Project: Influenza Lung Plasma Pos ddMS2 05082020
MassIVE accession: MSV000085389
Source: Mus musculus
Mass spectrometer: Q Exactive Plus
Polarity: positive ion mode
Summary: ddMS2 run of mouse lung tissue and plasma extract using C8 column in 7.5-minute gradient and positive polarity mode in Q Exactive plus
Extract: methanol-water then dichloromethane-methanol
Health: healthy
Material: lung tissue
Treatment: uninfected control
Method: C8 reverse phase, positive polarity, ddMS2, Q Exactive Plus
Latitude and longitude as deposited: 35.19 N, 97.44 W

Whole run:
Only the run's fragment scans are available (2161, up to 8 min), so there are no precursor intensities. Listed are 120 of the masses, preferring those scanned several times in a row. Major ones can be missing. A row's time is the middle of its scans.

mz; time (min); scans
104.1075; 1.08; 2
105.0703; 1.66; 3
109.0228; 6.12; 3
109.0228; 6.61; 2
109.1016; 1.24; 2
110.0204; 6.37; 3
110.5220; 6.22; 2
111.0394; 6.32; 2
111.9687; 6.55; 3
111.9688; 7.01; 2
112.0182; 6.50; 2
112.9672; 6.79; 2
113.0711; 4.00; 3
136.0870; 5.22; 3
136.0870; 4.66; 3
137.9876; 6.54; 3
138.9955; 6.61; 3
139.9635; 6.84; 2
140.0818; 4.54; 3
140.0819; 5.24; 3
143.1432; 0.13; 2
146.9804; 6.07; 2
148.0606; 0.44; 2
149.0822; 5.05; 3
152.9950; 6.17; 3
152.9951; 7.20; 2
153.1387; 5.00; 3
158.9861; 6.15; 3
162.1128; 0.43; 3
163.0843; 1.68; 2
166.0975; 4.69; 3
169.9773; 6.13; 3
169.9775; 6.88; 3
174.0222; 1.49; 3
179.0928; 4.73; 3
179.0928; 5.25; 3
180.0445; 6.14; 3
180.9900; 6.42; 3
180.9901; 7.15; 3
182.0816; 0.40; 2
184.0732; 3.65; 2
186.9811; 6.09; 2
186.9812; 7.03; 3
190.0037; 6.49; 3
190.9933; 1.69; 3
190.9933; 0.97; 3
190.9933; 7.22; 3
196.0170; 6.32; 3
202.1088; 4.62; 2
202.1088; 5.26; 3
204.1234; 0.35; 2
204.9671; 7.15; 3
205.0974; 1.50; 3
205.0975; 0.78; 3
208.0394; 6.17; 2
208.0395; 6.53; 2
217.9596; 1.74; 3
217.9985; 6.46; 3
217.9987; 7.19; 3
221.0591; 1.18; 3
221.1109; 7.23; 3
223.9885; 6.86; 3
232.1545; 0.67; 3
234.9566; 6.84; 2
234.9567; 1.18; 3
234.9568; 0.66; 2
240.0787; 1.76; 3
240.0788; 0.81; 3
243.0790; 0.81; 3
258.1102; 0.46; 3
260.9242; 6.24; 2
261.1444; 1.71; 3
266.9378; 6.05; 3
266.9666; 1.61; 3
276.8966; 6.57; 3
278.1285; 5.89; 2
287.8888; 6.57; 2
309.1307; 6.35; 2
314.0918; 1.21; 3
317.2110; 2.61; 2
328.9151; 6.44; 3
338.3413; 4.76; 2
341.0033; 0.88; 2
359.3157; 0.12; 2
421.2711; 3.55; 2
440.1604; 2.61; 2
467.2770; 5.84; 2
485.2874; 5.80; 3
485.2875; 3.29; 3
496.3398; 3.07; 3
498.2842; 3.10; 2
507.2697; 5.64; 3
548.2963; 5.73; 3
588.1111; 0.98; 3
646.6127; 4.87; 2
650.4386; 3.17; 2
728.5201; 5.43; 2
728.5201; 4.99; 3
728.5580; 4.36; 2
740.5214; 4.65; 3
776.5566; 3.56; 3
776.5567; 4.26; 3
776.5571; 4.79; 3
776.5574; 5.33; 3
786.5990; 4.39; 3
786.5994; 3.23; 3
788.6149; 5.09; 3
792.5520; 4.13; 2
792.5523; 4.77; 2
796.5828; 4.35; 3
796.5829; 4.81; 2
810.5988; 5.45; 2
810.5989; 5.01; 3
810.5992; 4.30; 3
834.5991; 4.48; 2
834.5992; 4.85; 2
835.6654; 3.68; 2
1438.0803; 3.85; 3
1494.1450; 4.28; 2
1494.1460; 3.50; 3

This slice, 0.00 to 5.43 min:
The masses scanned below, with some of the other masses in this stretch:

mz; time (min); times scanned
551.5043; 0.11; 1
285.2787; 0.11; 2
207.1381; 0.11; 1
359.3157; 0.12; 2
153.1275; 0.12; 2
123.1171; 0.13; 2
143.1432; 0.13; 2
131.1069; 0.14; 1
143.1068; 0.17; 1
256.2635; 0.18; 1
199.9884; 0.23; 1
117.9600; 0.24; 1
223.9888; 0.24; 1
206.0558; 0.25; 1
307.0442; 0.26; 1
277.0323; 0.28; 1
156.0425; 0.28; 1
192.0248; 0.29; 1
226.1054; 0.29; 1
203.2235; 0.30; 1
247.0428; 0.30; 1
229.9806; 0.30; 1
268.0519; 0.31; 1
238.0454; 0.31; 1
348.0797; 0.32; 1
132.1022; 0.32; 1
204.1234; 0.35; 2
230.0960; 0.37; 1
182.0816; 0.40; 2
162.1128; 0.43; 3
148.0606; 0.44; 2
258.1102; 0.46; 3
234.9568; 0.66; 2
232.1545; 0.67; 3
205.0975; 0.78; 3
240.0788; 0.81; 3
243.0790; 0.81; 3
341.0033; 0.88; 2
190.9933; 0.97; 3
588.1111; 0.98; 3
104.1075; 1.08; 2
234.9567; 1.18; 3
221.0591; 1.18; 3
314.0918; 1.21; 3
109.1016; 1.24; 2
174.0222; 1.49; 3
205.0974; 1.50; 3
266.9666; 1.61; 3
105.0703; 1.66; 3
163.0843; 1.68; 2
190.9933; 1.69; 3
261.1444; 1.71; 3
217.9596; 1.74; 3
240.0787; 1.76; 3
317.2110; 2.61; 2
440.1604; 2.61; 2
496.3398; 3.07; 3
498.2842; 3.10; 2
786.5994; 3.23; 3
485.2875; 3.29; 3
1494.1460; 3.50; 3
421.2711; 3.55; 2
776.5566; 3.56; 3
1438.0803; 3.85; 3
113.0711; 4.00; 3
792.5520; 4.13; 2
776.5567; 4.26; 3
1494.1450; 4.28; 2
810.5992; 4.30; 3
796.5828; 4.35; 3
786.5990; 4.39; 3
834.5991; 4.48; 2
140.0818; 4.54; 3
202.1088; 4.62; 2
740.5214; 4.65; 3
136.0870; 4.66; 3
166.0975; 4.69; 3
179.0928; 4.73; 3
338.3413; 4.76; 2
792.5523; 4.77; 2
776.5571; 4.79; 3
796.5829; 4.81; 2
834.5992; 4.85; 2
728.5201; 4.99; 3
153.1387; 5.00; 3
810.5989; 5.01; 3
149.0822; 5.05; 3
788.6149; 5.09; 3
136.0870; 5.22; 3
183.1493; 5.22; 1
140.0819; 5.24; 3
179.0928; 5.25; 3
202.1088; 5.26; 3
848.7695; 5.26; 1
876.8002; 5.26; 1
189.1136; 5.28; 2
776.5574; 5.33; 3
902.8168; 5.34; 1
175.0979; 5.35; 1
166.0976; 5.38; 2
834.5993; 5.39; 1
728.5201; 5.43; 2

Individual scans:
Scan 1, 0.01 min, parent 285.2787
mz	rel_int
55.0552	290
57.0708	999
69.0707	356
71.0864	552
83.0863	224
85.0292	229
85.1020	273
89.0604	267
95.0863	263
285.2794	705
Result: [M+H]+ of C18H36O2; a weak lead is stearic acid, CCCCCCCCCCCCCCCCCC(=O)O or something close to it. Estimated probability 0.51. Likely class: Fatty Acyls.
Assigned peaks: 55.0552 C4H7+ | 57.0708 C4H9+ | 69.0707 C5H9+ | 71.0864 C5H11+ | 83.0863 C6H11+ | 85.1020 C6H13+ | 95.0863 C7H11+ | 285.2794 precursor

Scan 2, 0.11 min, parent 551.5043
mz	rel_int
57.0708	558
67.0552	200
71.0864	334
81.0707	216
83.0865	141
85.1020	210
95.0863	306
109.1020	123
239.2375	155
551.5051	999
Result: Best ion formula, uncertain: C35H67O4+.
Assigned peaks: 57.0708 C4H9+ | 67.0552 C5H7+ | 71.0864 C5H11+ | 81.0707 C6H9+ | 83.0865 C6H11+ | 85.1020 C6H13+ | 95.0863 C7H11+ | 109.1020 C8H13+ | 239.2375 C16H31O+ | 551.5051 precursor

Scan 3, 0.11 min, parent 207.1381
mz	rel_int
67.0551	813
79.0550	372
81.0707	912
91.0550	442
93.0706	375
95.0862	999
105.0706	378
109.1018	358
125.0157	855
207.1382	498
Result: Composition C13H19O2+; not identified further. A better scan would help confirm this. Estimated probability 0.98.
Assigned peaks: 67.0551 C5H7+ | 79.0550 C6H7+ | 81.0707 C6H9+ | 91.0550 C7H7+ | 93.0706 C7H9+ | 95.0862 C7H11+ | 105.0706 C8H9+ | 109.1018 C8H13+ (C5H6O2 lost) | 207.1382 precursor

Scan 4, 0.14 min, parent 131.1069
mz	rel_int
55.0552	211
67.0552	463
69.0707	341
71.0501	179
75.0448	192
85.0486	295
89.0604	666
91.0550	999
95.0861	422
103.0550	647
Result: C7H15O2+; most likely C7H14O2 as [M+H]+. No structure assigned. Estimated probability 0.97.
Chance of each structure for C7H14O2 [M+H]+: Heptanoate, CCCCCCC(=O)O: 0.45 | not listed: 0.55
Assigned peaks: 55.0552 C4H7+ (C3H8O2 lost) | 67.0552 C5H7+ | 69.0707 C5H9+ (C2H6O2 lost) | 71.0501 C4H7O+ (C3H8O lost) | 75.0448 C3H7O2+ (C4H8 lost) | 95.0861 C7H11+ (2 H2O lost)

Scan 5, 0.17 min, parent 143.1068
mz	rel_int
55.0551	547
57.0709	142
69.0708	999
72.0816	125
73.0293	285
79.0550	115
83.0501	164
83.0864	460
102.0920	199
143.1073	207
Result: C8H15O2+; most likely C8H14O2 as [M+H]+. No structure assigned. Estimated probability 0.74. Likely class: Lactones.
Chance of each structure for C8H14O2 [M+H]+: gamma-Octanolactone, CCCCC1CCC(=O)O1: 0.21 | CCCC1CCCC(=O)O1: 0.15 | 5-butan-2-yloxolan-2-one, CCC(C)C1CCC(=O)O1: 0.03 | not listed: 0.61
Assigned peaks: 55.0551 C4H7+ (C4H8O2 lost) | 57.0709 C4H9+ (C4H6O2 lost) | 69.0708 C5H9+ (C3H6O2 lost) | 73.0293 C3H5O2+ (C5H10 lost) | 79.0550 C6H7+ | 83.0501 C5H7O+ (C3H8O lost) | 83.0864 C6H11+ (C2H4O2 lost) | 143.1073 precursor

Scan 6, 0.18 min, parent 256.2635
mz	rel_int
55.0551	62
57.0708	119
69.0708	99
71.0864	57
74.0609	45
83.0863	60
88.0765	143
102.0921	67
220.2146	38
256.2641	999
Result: [M+H]+ of C16H33NO; a weak lead is Palmitamide, CCCCCCCCCCCCCCCC(N)=O or something close to it. Estimated probability 0.58.
Assigned peaks: 55.0551 C4H7+ | 57.0708 C4H9+ | 69.0708 C5H9+ | 71.0864 C5H11+ | 74.0609 C3H8NO+ | 83.0863 C6H11+ | 88.0765 C4H10NO+ | 102.0921 C5H12NO+ | 256.2641 precursor

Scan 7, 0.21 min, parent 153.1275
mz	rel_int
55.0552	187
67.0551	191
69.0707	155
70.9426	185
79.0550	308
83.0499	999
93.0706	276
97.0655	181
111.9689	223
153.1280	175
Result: [M+H]+ of C10H16O; a weak lead is 2,4-Decadienal, CCCCCC=CC=CC=O or something close to it. Estimated probability 0.55.
Assigned peaks: 55.0552 C4H7+ (C6H10O lost) | 67.0551 C5H7+ (C5H10O lost) | 69.0707 C5H9+ (C5H8O lost) | 79.0550 C6H7+ (C4H10O lost) | 83.0499 C5H7O+ (C5H10 lost) | 93.0706 C7H9+ (C3H8O lost) | 97.0655 C6H9O+ (C4H8 lost) | 153.1280 precursor

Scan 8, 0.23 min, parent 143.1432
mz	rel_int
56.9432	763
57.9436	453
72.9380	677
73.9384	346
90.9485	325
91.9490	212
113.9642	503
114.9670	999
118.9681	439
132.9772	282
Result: Reads as inorganic or metal-containing ion. Estimated probability 0.80.

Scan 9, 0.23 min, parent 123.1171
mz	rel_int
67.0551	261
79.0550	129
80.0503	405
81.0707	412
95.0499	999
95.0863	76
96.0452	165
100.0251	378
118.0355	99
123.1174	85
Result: Best ion formula, uncertain: C9H15+.

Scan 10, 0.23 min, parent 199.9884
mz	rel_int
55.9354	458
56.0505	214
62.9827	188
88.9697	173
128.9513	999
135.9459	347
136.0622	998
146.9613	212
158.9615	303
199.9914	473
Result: Reads as inorganic or metal-containing ion. A better scan would help confirm this. Estimated probability 0.78.

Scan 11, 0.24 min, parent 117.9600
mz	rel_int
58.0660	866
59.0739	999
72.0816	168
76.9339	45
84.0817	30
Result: Formula: undetermined. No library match.

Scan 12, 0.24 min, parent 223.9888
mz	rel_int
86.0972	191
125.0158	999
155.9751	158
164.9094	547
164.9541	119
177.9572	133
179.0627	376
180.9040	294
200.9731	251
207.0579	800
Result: Reads as inorganic or metal-containing ion. A better scan would help confirm this. Estimated probability 0.78.

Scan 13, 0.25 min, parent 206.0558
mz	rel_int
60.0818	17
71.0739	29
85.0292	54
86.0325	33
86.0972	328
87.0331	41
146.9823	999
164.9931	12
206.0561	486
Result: [M+Na]+ of C5H14NO4P, probably Phosphocholine, C[N+](C)(C)CCOP(=O)([O-])O. Estimated probability 0.90. Likely class: Organic phosphoric acids and derivatives.
Chance of each structure for C5H14NO4P [M+Na]+: Phosphocholine, C[N+](C)(C)CCOP(=O)([O-])O: 0.90 | not listed: 0.10
Assigned peaks: 86.0972 C5H12N+ | 146.9823 C2H5NaO4P+ (C3H9N lost) | 206.0561 precursor

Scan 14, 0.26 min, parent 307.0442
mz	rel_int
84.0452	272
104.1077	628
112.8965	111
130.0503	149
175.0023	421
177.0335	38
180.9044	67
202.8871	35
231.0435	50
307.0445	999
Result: Losses from the precursor: C5H8O4 to 175.0023. Small ions: 130.0503 C5H8NO3+, 104.1077 C5H14NO+, 84.0452 C4H6NO+. Commonly read as 104.1077 (choline), 84.0452 (glutamate or glutamine fragment), though other structures fit. Formula: undetermined. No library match.

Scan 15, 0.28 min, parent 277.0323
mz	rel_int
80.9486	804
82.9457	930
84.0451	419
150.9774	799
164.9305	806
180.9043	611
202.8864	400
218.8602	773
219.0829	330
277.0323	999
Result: Reads as inorganic or metal-containing ion. Estimated probability 0.80.

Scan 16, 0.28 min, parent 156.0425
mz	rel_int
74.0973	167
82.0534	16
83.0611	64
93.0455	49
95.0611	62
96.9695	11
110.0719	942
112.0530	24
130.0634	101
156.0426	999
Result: Small ions: 93.0455 C5H5N2+. Formula: undetermined. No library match.

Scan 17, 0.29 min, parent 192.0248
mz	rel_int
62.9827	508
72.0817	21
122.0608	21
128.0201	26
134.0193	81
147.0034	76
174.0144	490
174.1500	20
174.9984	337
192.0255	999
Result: Losses from the precursor: NH3 to 174.9984, H2O to 174.0144, CH3NO to 147.0034, C5H7NO3 to 62.9827. Formula: undetermined. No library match.

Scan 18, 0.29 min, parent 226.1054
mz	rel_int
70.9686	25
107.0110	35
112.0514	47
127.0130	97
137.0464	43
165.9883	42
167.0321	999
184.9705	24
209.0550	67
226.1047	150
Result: [M+Na]+ of C9H17NO4, probably Acetylcarnitine, CC(=O)OC(CC(=O)O)C[N+](C)(C)C. A better scan would help confirm this. Estimated probability 0.80.
Chance of each structure for C9H18NO4 [M+Na]+: Acetylcarnitine, CC(=O)OC(CC(=O)O)C[N+](C)(C)C: 0.80 | not listed: 0.20
Assigned peaks: 167.0321 C6H8NaO4+ (C3H9N lost) | 226.1047 precursor

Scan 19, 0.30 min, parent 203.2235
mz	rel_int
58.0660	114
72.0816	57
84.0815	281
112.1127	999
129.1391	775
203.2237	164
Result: Composition C10H27N4+; not identified further. Estimated probability 1.00. Likely class: Organonitrogen compounds.
Assigned peaks: 58.0660 C3H8N+ | 72.0816 C4H10N+ | 84.0815 C5H10N+ | 129.1391 C7H17N2+ (C3H10N2 lost) | 203.2237 precursor

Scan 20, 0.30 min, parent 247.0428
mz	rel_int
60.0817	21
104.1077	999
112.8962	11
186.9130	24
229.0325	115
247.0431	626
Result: Composition C7H12NaO8+; not identified further. A better scan would help confirm this. Much of the strong signal is not assigned to this ion.

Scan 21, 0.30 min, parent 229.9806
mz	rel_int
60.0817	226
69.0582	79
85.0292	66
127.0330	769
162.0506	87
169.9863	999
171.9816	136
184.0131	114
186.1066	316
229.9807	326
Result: Formula: undetermined. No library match.

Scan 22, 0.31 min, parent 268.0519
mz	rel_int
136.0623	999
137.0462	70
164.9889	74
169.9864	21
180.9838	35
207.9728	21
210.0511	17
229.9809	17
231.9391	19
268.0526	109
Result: Composition C9H15KN3O2S+; not identified further. This ion alone may not settle the call.

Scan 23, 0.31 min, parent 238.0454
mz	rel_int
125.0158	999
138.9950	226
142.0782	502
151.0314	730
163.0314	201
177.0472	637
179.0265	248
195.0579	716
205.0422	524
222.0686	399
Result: Composition C5H14NNaO6P+; not identified further. A better scan would help confirm this. Much of the strong signal is not assigned to this ion.

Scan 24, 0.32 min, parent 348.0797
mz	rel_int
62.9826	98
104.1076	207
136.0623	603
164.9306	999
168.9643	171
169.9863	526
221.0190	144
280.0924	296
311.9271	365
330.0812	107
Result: Small ions: 104.1076 C5H14NO+. Commonly read as 104.1076 (choline), though other structures fit. Formula: undetermined. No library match.

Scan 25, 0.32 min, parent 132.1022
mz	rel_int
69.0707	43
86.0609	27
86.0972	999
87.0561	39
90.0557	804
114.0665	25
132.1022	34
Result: [M+H]+ of C6H13NO2; a weak lead is Leucine, CC(C)CC(N)C(=O)O or something close to it. Estimated probability 0.55. Likely class: Carboxylic acids and derivatives.
Assigned peaks: 69.0707 C5H9+ (CH5NO2 lost) | 86.0972 C5H12N+ (CH2O2 lost) | 90.0557 C3H8NO2+ (C3H6 lost) | 132.1022 precursor

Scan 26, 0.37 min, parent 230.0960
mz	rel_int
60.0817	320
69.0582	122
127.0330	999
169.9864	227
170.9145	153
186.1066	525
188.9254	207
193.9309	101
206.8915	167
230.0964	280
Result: Level 3: C9H15N3O2S | [M+H]+ | Ergothioneine or isomer | C[N+](C)(C)C(Cc1c[nH]c(=S)[nH]1)C(=O)[O-]. (Organic acids and derivatives / Carboxylic acids and derivatives).
Assigned peaks: 60.0817 C3H10N+ | 127.0330 C5H7N2S+ | 186.1066 C8H16N3S+ (CO2 lost) | 230.0964 precursor

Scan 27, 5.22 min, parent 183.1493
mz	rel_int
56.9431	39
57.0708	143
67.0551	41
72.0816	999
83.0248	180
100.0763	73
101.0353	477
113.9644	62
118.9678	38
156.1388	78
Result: Composition C10H19N2O+; not identified further. Estimated probability 1.00.
Assigned peaks: 57.0708 C4H9+ | 67.0551 C5H7+ | 72.0816 C4H10N+ | 83.0248 C3H3N2O+ | 100.0763 C5H10NO+ (C5H9N lost) | 156.1388 C9H18NO+ (HCN lost)

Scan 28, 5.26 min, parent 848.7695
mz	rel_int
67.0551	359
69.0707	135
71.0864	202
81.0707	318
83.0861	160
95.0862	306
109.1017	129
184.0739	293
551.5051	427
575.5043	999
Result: Composition C53H102NO6+; not identified further. Estimated probability 1.00. Likely class: Glycerolipids.
Assigned peaks: 67.0551 C5H7+ | 69.0707 C5H9+ | 71.0864 C5H11+ | 81.0707 C6H9+ | 83.0861 C6H11+ | 95.0862 C7H11+ | 109.1017 C8H13+ | 551.5051 C35H67O4+ | 575.5043 C37H67O4+

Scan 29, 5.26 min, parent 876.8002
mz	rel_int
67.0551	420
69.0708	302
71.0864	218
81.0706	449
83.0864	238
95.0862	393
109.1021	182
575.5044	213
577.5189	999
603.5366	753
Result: Level 3: TG 52:2 | C55H102O6 | [M+NH4]+.
Assigned peaks: 67.0551 C5H7+ | 69.0708 C5H9+ | 71.0864 C5H11+ | 81.0706 C6H9+ | 83.0864 C6H11+ | 95.0862 C7H11+ | 109.1021 C8H13+ | 575.5044 C37H67O4+ | 603.5366 C39H71O4+

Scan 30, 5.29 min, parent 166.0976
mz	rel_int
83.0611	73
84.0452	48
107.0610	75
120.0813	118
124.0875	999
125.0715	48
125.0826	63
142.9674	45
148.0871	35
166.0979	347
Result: C8H12N3O+; most likely C8H11N3O as [M+H]+. No structure assigned. Estimated probability 0.85.
Assigned peaks: 83.0611 C4H7N2+ (C4H5NO lost) | 84.0452 C4H6NO+ (C4H6N2 lost) | 107.0610 C6H7N2+ (C2H5NO lost) | 124.0875 C6H10N3+ (C2H2O lost) | 125.0715 C6H9N2O+ (C2H3N lost) | 166.0979 precursor

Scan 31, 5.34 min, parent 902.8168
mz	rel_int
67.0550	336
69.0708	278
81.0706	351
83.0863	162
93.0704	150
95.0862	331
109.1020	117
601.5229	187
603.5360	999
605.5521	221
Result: [M+NH4]+ of TG 54:3, C57H104O6 (rule-based lipid annotation). Sum composition; the individual chains are not resolved.
Assigned peaks: 67.0550 C5H7+ | 69.0708 C5H9+ | 81.0706 C6H9+ | 83.0863 C6H11+ | 93.0704 C7H9+ | 95.0862 C7H11+ | 109.1020 C8H13+ | 601.5229 C39H69O4+ | 603.5360 C39H71O4+ | 605.5521 C39H73O4+

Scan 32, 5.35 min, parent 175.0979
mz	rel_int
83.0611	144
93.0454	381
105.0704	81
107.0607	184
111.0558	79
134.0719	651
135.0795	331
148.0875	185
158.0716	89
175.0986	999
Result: Composition C9H11N4+; not identified further. Estimated probability 1.00.
Assigned peaks: 83.0611 C4H7N2+ (C5H4N2 lost) | 93.0454 C5H5N2+ (C4H6N2 lost) | 107.0607 C6H7N2+ (C3H4N2 lost) | 134.0719 C7H8N3+ (C2H3N lost) | 135.0795 C7H9N3+• | 148.0875 C8H10N3+ (HCN lost) | 158.0716 C9H8N3+ (NH3 lost) | 175.0986 precursor

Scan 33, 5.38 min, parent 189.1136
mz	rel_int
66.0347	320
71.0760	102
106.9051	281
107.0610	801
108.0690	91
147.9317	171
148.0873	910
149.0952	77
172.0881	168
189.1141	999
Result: Composition C10H13N4+; not identified further. Estimated probability 1.00.
Assigned peaks: 66.0347 C4H4N+ | 107.0610 C6H7N2+ (C4H6N2 lost) | 108.0690 C6H8N2+• | 148.0873 C8H10N3+ (C2H3N lost) | 172.0881 C10H10N3+ (NH3 lost) | 189.1141 precursor

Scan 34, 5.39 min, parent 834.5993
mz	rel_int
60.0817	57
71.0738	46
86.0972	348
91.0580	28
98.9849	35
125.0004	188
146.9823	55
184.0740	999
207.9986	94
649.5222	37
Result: Lipid PC 40:6 (C48H84NO8P, [M+H]+); chains and positions are not fixed. Estimated probability 0.99.
Assigned peaks: 60.0817 C3H10N+ | 86.0972 C5H12N+ | 125.0004 C2H6O4P+ | 184.0740 C5H15NO4P+

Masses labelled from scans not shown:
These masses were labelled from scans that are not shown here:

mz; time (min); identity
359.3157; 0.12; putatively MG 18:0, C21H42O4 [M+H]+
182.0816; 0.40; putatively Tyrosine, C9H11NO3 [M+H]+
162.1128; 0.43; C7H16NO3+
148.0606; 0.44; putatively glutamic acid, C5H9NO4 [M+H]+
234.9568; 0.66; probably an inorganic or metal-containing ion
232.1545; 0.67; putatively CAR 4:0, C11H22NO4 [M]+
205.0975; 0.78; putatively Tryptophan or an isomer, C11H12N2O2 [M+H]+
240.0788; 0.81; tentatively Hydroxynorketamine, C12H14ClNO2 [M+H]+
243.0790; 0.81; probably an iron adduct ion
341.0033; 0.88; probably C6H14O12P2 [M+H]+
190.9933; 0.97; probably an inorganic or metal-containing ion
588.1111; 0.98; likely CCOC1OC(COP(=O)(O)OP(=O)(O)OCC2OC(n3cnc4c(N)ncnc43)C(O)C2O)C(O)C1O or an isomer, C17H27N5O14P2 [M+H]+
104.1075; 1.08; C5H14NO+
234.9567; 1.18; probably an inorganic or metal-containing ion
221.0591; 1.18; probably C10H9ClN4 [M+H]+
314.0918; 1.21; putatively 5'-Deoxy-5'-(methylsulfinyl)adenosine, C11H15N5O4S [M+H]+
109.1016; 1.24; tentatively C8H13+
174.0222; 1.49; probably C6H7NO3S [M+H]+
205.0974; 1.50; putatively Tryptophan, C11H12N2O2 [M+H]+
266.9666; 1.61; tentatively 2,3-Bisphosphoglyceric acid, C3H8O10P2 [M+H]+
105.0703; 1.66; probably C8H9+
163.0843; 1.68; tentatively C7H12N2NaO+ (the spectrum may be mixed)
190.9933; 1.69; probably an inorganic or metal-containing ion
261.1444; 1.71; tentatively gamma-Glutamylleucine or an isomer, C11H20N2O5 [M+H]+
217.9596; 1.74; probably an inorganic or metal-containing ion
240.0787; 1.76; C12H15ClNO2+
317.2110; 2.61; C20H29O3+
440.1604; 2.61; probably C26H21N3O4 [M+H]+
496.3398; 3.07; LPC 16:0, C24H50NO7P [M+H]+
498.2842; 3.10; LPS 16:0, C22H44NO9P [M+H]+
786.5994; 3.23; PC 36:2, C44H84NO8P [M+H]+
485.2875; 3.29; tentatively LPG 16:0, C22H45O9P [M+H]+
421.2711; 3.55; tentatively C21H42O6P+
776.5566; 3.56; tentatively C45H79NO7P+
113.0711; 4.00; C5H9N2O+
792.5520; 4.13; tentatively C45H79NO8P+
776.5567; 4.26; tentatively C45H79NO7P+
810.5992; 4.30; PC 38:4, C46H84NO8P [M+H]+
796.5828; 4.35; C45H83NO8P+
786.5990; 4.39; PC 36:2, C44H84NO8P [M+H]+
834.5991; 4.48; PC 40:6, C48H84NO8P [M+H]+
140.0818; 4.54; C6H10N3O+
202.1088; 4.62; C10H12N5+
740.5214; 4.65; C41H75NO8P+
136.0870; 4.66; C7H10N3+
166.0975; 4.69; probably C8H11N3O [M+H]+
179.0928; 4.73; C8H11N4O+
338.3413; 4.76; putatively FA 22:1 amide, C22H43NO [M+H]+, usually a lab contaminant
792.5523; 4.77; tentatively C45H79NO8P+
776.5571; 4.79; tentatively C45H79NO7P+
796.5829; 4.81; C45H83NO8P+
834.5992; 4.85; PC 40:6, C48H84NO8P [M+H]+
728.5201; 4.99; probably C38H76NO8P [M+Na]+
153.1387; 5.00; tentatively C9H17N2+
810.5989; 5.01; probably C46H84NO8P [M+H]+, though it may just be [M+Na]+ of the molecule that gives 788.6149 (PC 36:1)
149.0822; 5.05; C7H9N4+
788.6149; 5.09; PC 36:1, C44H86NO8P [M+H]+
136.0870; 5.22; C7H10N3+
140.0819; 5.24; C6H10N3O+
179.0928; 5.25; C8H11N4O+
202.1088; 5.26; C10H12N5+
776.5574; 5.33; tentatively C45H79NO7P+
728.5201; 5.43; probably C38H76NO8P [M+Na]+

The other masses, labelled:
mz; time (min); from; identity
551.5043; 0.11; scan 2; tentatively C35H67O4+
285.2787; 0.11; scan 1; tentatively stearic acid or an isomer, C18H36O2 [M+H]+
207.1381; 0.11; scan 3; probably C13H19O2+
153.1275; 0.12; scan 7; tentatively 2,4-Decadienal or an isomer, C10H16O [M+H]+
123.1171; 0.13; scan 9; tentatively C9H15+
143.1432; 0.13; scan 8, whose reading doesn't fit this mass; not assigned
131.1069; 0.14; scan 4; probably C7H14O2 [M+H]+
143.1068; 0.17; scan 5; probably C8H14O2 [M+H]+
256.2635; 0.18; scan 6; tentatively Palmitamide or an isomer, C16H33NO [M+H]+, usually a lab contaminant
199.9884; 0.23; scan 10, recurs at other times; probably an inorganic or metal-containing ion (perhaps background, or a peak's tail)
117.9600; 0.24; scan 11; not assigned
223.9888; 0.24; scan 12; probably an inorganic or metal-containing ion
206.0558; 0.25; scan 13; likely Phosphocholine, C5H14NO4P [M+Na]+
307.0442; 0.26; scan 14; not assigned
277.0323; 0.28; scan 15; probably an inorganic or metal-containing ion
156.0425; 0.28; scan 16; not assigned
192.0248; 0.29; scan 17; not assigned
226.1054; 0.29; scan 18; likely Acetylcarnitine, C9H17NO4 [M+Na]+
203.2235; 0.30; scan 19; C10H27N4+
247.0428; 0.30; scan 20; probably C7H12NaO8+ (the spectrum may be mixed)
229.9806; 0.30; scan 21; not assigned
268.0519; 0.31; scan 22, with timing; probably [M+K]+ of the molecule that gives 230.0960 (tentatively Ergothioneine or an isomer)
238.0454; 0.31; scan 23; probably C5H14NNaO6P+ (the spectrum may be mixed)
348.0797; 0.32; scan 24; not assigned
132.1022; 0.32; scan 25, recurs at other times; tentatively Leucine or an isomer, C6H13NO2 [M+H]+ (perhaps background, or a peak's tail)
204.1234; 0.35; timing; probably [M+H]+ of the molecule that gives 226.1054 (likely Acetylcarnitine)
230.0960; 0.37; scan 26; tentatively Ergothioneine or an isomer, C9H15N3O2S [M+H]+
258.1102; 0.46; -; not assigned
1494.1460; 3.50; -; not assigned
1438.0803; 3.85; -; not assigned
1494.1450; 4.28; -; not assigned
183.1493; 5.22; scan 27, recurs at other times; C10H19N2O+ (perhaps background, or a peak's tail)
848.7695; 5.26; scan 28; C53H102NO6+
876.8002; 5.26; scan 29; TG 52:2, C55H102O6 [M+NH4]+
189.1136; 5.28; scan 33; C10H13N4+
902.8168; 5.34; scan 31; TG 54:3, C57H104O6 [M+NH4]+
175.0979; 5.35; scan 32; C9H11N4+
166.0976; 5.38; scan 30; probably C8H11N3O [M+H]+
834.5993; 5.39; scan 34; PC 40:6, C48H84NO8P [M+H]+

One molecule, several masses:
- At 0.29 min, 2 masses probably come from one molecule, likely Acetylcarnitine (C9H17NO4): 226.1054 [M+Na]+ and 204.1234 [M+H]+.
- At 0.37 min, 2 masses probably come from one molecule, tentatively Ergothioneine or an isomer (C9H15N3O2S): 230.0960 [M+H]+ and 268.0519 [M+K]+.